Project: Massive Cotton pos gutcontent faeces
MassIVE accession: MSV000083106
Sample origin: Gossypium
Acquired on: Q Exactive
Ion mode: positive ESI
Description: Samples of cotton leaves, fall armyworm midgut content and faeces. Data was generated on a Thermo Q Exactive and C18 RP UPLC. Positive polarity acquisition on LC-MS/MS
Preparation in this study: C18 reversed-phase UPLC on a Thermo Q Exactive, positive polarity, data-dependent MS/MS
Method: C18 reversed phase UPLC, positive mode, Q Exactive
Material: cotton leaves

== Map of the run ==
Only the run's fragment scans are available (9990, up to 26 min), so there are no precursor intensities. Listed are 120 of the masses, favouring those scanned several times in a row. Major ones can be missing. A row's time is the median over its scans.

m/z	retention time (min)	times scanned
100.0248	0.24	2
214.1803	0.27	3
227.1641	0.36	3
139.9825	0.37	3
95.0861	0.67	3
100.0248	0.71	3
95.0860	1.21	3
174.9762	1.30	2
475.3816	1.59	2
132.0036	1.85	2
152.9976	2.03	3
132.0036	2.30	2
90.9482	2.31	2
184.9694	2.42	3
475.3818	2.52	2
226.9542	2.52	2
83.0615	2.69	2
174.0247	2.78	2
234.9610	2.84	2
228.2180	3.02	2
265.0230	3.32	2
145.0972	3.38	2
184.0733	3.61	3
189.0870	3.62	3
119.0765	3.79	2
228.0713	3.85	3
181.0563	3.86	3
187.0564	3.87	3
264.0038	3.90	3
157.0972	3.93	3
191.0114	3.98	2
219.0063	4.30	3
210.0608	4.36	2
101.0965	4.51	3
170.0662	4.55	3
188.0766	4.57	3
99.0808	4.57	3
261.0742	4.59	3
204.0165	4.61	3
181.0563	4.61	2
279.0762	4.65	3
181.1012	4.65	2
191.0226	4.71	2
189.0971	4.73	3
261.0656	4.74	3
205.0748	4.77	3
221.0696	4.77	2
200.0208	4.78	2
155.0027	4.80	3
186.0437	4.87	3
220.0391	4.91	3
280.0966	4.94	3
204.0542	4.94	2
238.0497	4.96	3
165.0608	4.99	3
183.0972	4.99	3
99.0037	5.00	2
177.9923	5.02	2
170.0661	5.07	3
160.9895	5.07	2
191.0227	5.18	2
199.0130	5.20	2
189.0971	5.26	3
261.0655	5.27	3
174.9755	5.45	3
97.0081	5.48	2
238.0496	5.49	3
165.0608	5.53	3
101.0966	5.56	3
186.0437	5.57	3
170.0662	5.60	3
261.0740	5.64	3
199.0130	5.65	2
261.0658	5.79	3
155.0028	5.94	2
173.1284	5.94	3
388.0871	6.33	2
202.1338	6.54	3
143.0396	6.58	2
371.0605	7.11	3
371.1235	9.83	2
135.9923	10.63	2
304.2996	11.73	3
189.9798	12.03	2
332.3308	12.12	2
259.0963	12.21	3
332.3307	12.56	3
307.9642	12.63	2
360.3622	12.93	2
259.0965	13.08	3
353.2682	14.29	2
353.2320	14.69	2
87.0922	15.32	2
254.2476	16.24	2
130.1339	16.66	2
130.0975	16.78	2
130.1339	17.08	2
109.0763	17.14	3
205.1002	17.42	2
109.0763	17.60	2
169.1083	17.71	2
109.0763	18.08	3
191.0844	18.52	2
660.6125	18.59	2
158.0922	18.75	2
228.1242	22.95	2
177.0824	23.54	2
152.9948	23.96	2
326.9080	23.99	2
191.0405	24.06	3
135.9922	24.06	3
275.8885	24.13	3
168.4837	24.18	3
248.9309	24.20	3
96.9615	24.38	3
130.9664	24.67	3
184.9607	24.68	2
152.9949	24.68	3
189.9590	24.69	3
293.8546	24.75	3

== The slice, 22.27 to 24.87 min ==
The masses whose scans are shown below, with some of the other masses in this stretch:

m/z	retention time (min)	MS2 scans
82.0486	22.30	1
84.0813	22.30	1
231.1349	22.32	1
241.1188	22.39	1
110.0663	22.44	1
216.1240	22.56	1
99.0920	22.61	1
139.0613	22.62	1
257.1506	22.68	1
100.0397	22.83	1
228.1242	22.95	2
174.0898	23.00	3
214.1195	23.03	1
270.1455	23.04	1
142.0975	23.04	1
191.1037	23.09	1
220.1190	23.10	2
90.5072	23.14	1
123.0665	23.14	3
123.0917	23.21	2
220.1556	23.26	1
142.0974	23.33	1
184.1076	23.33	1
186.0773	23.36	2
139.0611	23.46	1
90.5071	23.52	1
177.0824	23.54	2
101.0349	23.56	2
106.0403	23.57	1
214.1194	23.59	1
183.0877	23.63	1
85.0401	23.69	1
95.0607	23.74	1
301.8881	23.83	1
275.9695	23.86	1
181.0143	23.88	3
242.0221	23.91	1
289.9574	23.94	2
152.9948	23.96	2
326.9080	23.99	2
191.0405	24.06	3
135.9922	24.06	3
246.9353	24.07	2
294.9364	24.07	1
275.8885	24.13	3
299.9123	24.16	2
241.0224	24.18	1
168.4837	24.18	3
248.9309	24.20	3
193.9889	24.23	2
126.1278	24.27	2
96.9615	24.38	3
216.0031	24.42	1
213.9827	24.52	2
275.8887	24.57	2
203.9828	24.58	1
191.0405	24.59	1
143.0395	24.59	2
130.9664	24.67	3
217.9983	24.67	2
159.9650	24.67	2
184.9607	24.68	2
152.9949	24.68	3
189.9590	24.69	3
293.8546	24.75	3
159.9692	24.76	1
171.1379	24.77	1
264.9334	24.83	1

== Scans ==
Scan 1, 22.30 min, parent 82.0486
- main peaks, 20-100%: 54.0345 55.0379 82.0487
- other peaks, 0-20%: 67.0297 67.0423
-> Precursor loses HCN to 55.0379. No confident formula. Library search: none.

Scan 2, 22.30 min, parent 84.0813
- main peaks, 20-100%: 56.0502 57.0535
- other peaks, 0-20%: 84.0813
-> Precursor loses C2H4 to 56.0502. Likely formula C5H9N ([M+H]+, ion C5H10N+).

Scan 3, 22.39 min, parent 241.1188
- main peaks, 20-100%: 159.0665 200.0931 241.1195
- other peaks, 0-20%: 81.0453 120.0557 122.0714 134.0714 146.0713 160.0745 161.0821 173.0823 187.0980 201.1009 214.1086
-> Precursor loses HCN to 214.1086. Ion formula probably C12H13N6+. Another ion of the same compound would help confirm this. Estimated probability 0.70.

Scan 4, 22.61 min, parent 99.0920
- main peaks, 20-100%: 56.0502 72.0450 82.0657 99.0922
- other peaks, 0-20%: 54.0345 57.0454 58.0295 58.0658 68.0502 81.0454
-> Precursor loses NH3 to 82.0657, C3H6 to 57.0454. Peaks explained: 82.0657 C5H8N+, 58.0658 C3H8N+, 56.0502 C3H6N+. Ion formula C5H11N2+; adduct and structure open. Estimated probability 0.99.

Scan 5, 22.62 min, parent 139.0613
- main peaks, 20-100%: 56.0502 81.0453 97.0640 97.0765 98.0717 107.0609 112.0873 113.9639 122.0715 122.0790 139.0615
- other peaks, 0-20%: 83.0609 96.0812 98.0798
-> Low-mass fragments fit 83.0609 C4H7N2+, 81.0453 C4H5N2+, 56.0502 C3H6N+. No confident formula. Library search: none.

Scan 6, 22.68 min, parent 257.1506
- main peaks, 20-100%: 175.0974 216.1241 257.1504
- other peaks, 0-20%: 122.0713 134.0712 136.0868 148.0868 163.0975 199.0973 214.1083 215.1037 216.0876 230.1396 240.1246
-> Ion formula C13H17N6+; adduct and structure open. Another ion of the same compound would help confirm this. Estimated probability 0.96.

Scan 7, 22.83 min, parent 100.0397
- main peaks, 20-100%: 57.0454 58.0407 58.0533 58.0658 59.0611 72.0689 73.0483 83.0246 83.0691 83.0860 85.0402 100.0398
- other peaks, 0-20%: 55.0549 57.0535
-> No confident formula. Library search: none.

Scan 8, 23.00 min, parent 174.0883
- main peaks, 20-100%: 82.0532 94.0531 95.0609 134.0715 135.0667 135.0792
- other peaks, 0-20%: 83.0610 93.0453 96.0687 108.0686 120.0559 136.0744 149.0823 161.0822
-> Precursor loses 3 H2O to 120.0559. Low-mass fragments fit 135.0667 C6H7N4+, 134.0715 C7H8N3+, 120.0559 C6H6N3+, 95.0609 C5H7N2+, 83.0610 C4H7N2+. No confident formula. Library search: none.

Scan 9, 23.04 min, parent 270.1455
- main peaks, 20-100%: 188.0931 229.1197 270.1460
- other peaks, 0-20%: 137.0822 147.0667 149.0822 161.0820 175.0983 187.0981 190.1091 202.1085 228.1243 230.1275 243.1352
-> Precursor loses HCN to 243.1352. Ion formula probably C13H16N7+. Estimated probability 0.57.

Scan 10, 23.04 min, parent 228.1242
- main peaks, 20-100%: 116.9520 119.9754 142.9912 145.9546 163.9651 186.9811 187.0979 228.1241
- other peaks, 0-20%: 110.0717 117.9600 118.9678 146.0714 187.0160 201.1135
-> Precursor loses HCN to 201.1135. Ion formula probably C12H14N5+. Another ion of the same compound would help confirm this. Much of the strong signal is not assigned to this ion.

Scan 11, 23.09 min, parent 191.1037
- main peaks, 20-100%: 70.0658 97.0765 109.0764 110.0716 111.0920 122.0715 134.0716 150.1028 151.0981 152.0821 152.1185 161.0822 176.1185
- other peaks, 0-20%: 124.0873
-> Ion formula C8H11N6+; adduct and structure open. Another ion of the same compound would help confirm this. Estimated probability 0.91.

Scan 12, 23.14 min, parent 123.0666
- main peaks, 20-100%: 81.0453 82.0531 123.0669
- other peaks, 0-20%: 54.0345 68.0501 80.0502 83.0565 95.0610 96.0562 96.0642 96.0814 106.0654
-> Precursor loses HCN to 96.0562. Tentative formulas, best first: C5H7N4+ 0.89. Top candidate: [M+H]+ of C5H6N4. Assuming C5H7N4+: assigned ions: 96.0562 C4H6N3+, 81.0453 C4H5N2+. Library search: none.

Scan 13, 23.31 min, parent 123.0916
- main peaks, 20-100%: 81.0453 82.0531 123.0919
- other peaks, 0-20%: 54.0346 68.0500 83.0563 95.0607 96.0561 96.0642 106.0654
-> Precursor loses C3H6 to 81.0453. Assigned ions: 95.0607 C5H7N2+, 81.0453 C4H5N2+, 68.0500 C4H6N+, 54.0346 C3H4N+. Likely formula C7H10N2 ([M+H]+, ion C7H11N2+). Estimated probability 0.81.
Possible structures for C7H10N2 [M+H]+ (probability): 26% N-prop-2-enyl-1H-pyrrol-2-amine, C=CCNc1ccc[nH]1; 11% N-prop-2-enyl-1H-pyrrol-3-amine, C=CCNc1cc[nH]c1; 4% N-prop-2-enylpyrrol-1-amine, C=CCNn1cccc1; 59% not listed

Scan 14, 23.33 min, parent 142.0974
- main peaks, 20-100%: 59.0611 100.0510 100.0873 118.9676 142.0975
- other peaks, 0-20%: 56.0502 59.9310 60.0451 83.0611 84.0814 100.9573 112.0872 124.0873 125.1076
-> Precursor loses CH2O to 112.0872, C2H2O to 100.0873, C3H6 to 100.0510. Ion formula C6H12N3O+; adduct and structure open. Estimated probability 0.93.

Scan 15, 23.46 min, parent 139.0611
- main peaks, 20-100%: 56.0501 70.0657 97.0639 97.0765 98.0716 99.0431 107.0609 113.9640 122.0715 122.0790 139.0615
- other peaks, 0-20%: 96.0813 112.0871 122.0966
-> Low-mass fragments fit 70.0657 C4H8N+, 56.0501 C3H6N+. No confident formula. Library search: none.

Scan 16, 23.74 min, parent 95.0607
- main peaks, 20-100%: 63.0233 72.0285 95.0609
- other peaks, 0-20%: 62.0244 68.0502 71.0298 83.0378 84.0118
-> Ion formula C5H7N2+; adduct and structure open. This scan alone may not settle the call. Much of the strong signal is not assigned to this ion.

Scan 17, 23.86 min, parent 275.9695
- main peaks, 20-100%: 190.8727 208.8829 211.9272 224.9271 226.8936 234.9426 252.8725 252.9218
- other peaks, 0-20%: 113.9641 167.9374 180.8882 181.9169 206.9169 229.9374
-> Reads as inorganic or metal-containing ion. Estimated probability 0.80.

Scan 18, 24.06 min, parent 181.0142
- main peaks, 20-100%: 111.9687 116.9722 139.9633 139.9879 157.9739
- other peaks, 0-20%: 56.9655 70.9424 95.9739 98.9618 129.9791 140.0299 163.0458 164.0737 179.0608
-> Reads as inorganic or metal-containing ion. Estimated probability 0.80.

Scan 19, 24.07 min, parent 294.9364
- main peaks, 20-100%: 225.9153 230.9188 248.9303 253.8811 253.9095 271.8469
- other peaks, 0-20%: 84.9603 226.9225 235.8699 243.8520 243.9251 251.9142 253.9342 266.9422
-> Reads as salt cluster ion. Estimated probability 0.80.

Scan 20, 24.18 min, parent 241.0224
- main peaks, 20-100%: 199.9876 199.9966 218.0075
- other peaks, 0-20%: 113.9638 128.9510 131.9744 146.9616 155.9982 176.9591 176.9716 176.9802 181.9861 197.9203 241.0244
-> Reads as inorganic or metal-containing ion. Estimated probability 0.80.

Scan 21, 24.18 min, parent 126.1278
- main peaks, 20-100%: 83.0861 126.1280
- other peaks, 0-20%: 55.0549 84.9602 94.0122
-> Fragment formulas: 83.0861 C6H11+, 55.0549 C4H7+. Ion formula C8H16N+; adduct and structure open. Estimated probability 1.00. Likely class: Organonitrogen compounds.

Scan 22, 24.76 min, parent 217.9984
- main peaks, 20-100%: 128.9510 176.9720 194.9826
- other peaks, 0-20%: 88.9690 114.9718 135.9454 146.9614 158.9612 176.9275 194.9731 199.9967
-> Reads as inorganic or metal-containing ion. Estimated probability 0.80.

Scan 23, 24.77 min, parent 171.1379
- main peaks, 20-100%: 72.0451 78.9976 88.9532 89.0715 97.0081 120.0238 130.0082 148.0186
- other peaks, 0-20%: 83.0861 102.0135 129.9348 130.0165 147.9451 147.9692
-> Likely formula C10H18O2 ([M+H]+, ion C10H19O2+). Much of the strong signal is not assigned to this ion.

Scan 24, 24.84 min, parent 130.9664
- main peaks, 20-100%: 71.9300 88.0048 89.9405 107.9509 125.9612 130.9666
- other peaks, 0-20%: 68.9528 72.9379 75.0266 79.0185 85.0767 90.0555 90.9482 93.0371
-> Reads as inorganic or metal-containing ion. Estimated probability 0.80.

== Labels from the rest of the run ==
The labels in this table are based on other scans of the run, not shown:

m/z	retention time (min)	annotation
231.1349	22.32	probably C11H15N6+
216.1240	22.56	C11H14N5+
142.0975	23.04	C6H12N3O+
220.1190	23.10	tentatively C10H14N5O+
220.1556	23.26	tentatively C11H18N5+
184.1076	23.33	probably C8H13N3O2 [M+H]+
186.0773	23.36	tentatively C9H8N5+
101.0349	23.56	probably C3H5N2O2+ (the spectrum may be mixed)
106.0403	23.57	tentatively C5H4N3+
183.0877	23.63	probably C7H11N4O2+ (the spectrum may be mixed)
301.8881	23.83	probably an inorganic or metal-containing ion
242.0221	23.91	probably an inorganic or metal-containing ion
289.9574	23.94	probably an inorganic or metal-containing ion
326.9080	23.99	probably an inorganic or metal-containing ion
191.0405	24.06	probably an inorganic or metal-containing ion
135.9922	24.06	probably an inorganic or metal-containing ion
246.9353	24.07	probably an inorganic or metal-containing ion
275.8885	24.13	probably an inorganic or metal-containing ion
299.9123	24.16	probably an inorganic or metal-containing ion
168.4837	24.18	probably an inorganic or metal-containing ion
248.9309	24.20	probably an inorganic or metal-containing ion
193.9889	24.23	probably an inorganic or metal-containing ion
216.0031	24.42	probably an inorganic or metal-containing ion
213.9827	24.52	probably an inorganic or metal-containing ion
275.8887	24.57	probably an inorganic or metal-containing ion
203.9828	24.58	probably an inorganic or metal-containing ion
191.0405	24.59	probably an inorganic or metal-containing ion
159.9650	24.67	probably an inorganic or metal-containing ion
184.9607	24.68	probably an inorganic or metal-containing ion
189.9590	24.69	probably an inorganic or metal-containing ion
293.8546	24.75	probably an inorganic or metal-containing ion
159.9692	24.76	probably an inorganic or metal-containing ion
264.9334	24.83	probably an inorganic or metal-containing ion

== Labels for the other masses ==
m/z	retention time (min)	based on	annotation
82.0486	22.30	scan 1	unassigned
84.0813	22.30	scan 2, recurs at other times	probably C5H9N [M+H]+ (perhaps background, or a peak's tail)
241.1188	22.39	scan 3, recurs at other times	tentatively C12H13N6+ (perhaps background, or a peak's tail)
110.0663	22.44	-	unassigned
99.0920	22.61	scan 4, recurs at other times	C5H11N2+ (perhaps background, or a peak's tail)
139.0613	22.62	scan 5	unassigned
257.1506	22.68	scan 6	probably C13H17N6+
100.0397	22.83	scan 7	unassigned
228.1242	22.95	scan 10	tentatively C12H14N5+ (the spectrum may be mixed)
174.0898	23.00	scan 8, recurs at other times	unassigned (perhaps background, or a peak's tail)
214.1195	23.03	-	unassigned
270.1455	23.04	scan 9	tentatively C13H16N7+
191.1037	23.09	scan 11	probably C8H11N6+
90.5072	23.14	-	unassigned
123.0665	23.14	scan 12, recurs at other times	unassigned (perhaps background, or a peak's tail)
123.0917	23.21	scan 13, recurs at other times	probably C7H10N2 [M+H]+ (perhaps background, or a peak's tail)
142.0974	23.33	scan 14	C6H12N3O+
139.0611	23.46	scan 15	unassigned
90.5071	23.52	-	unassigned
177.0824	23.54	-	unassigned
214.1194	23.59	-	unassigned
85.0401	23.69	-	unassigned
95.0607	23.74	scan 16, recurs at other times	probably C5H7N2+ (the spectrum may be mixed) (perhaps background, or a peak's tail)
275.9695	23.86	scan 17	probably an inorganic or metal-containing ion
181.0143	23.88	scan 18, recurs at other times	probably an inorganic or metal-containing ion (perhaps background, or a peak's tail)
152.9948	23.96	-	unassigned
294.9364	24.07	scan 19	probably a salt cluster ion
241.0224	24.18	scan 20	probably an inorganic or metal-containing ion
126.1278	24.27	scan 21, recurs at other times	C8H16N+ (perhaps background, or a peak's tail)
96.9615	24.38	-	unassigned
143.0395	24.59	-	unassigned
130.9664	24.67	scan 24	probably an inorganic or metal-containing ion
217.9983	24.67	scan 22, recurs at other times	probably an inorganic or metal-containing ion (perhaps background, or a peak's tail)
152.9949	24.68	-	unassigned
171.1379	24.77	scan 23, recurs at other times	probably C10H18O2 [M+H]+ (the spectrum may be mixed) (perhaps background, or a peak's tail)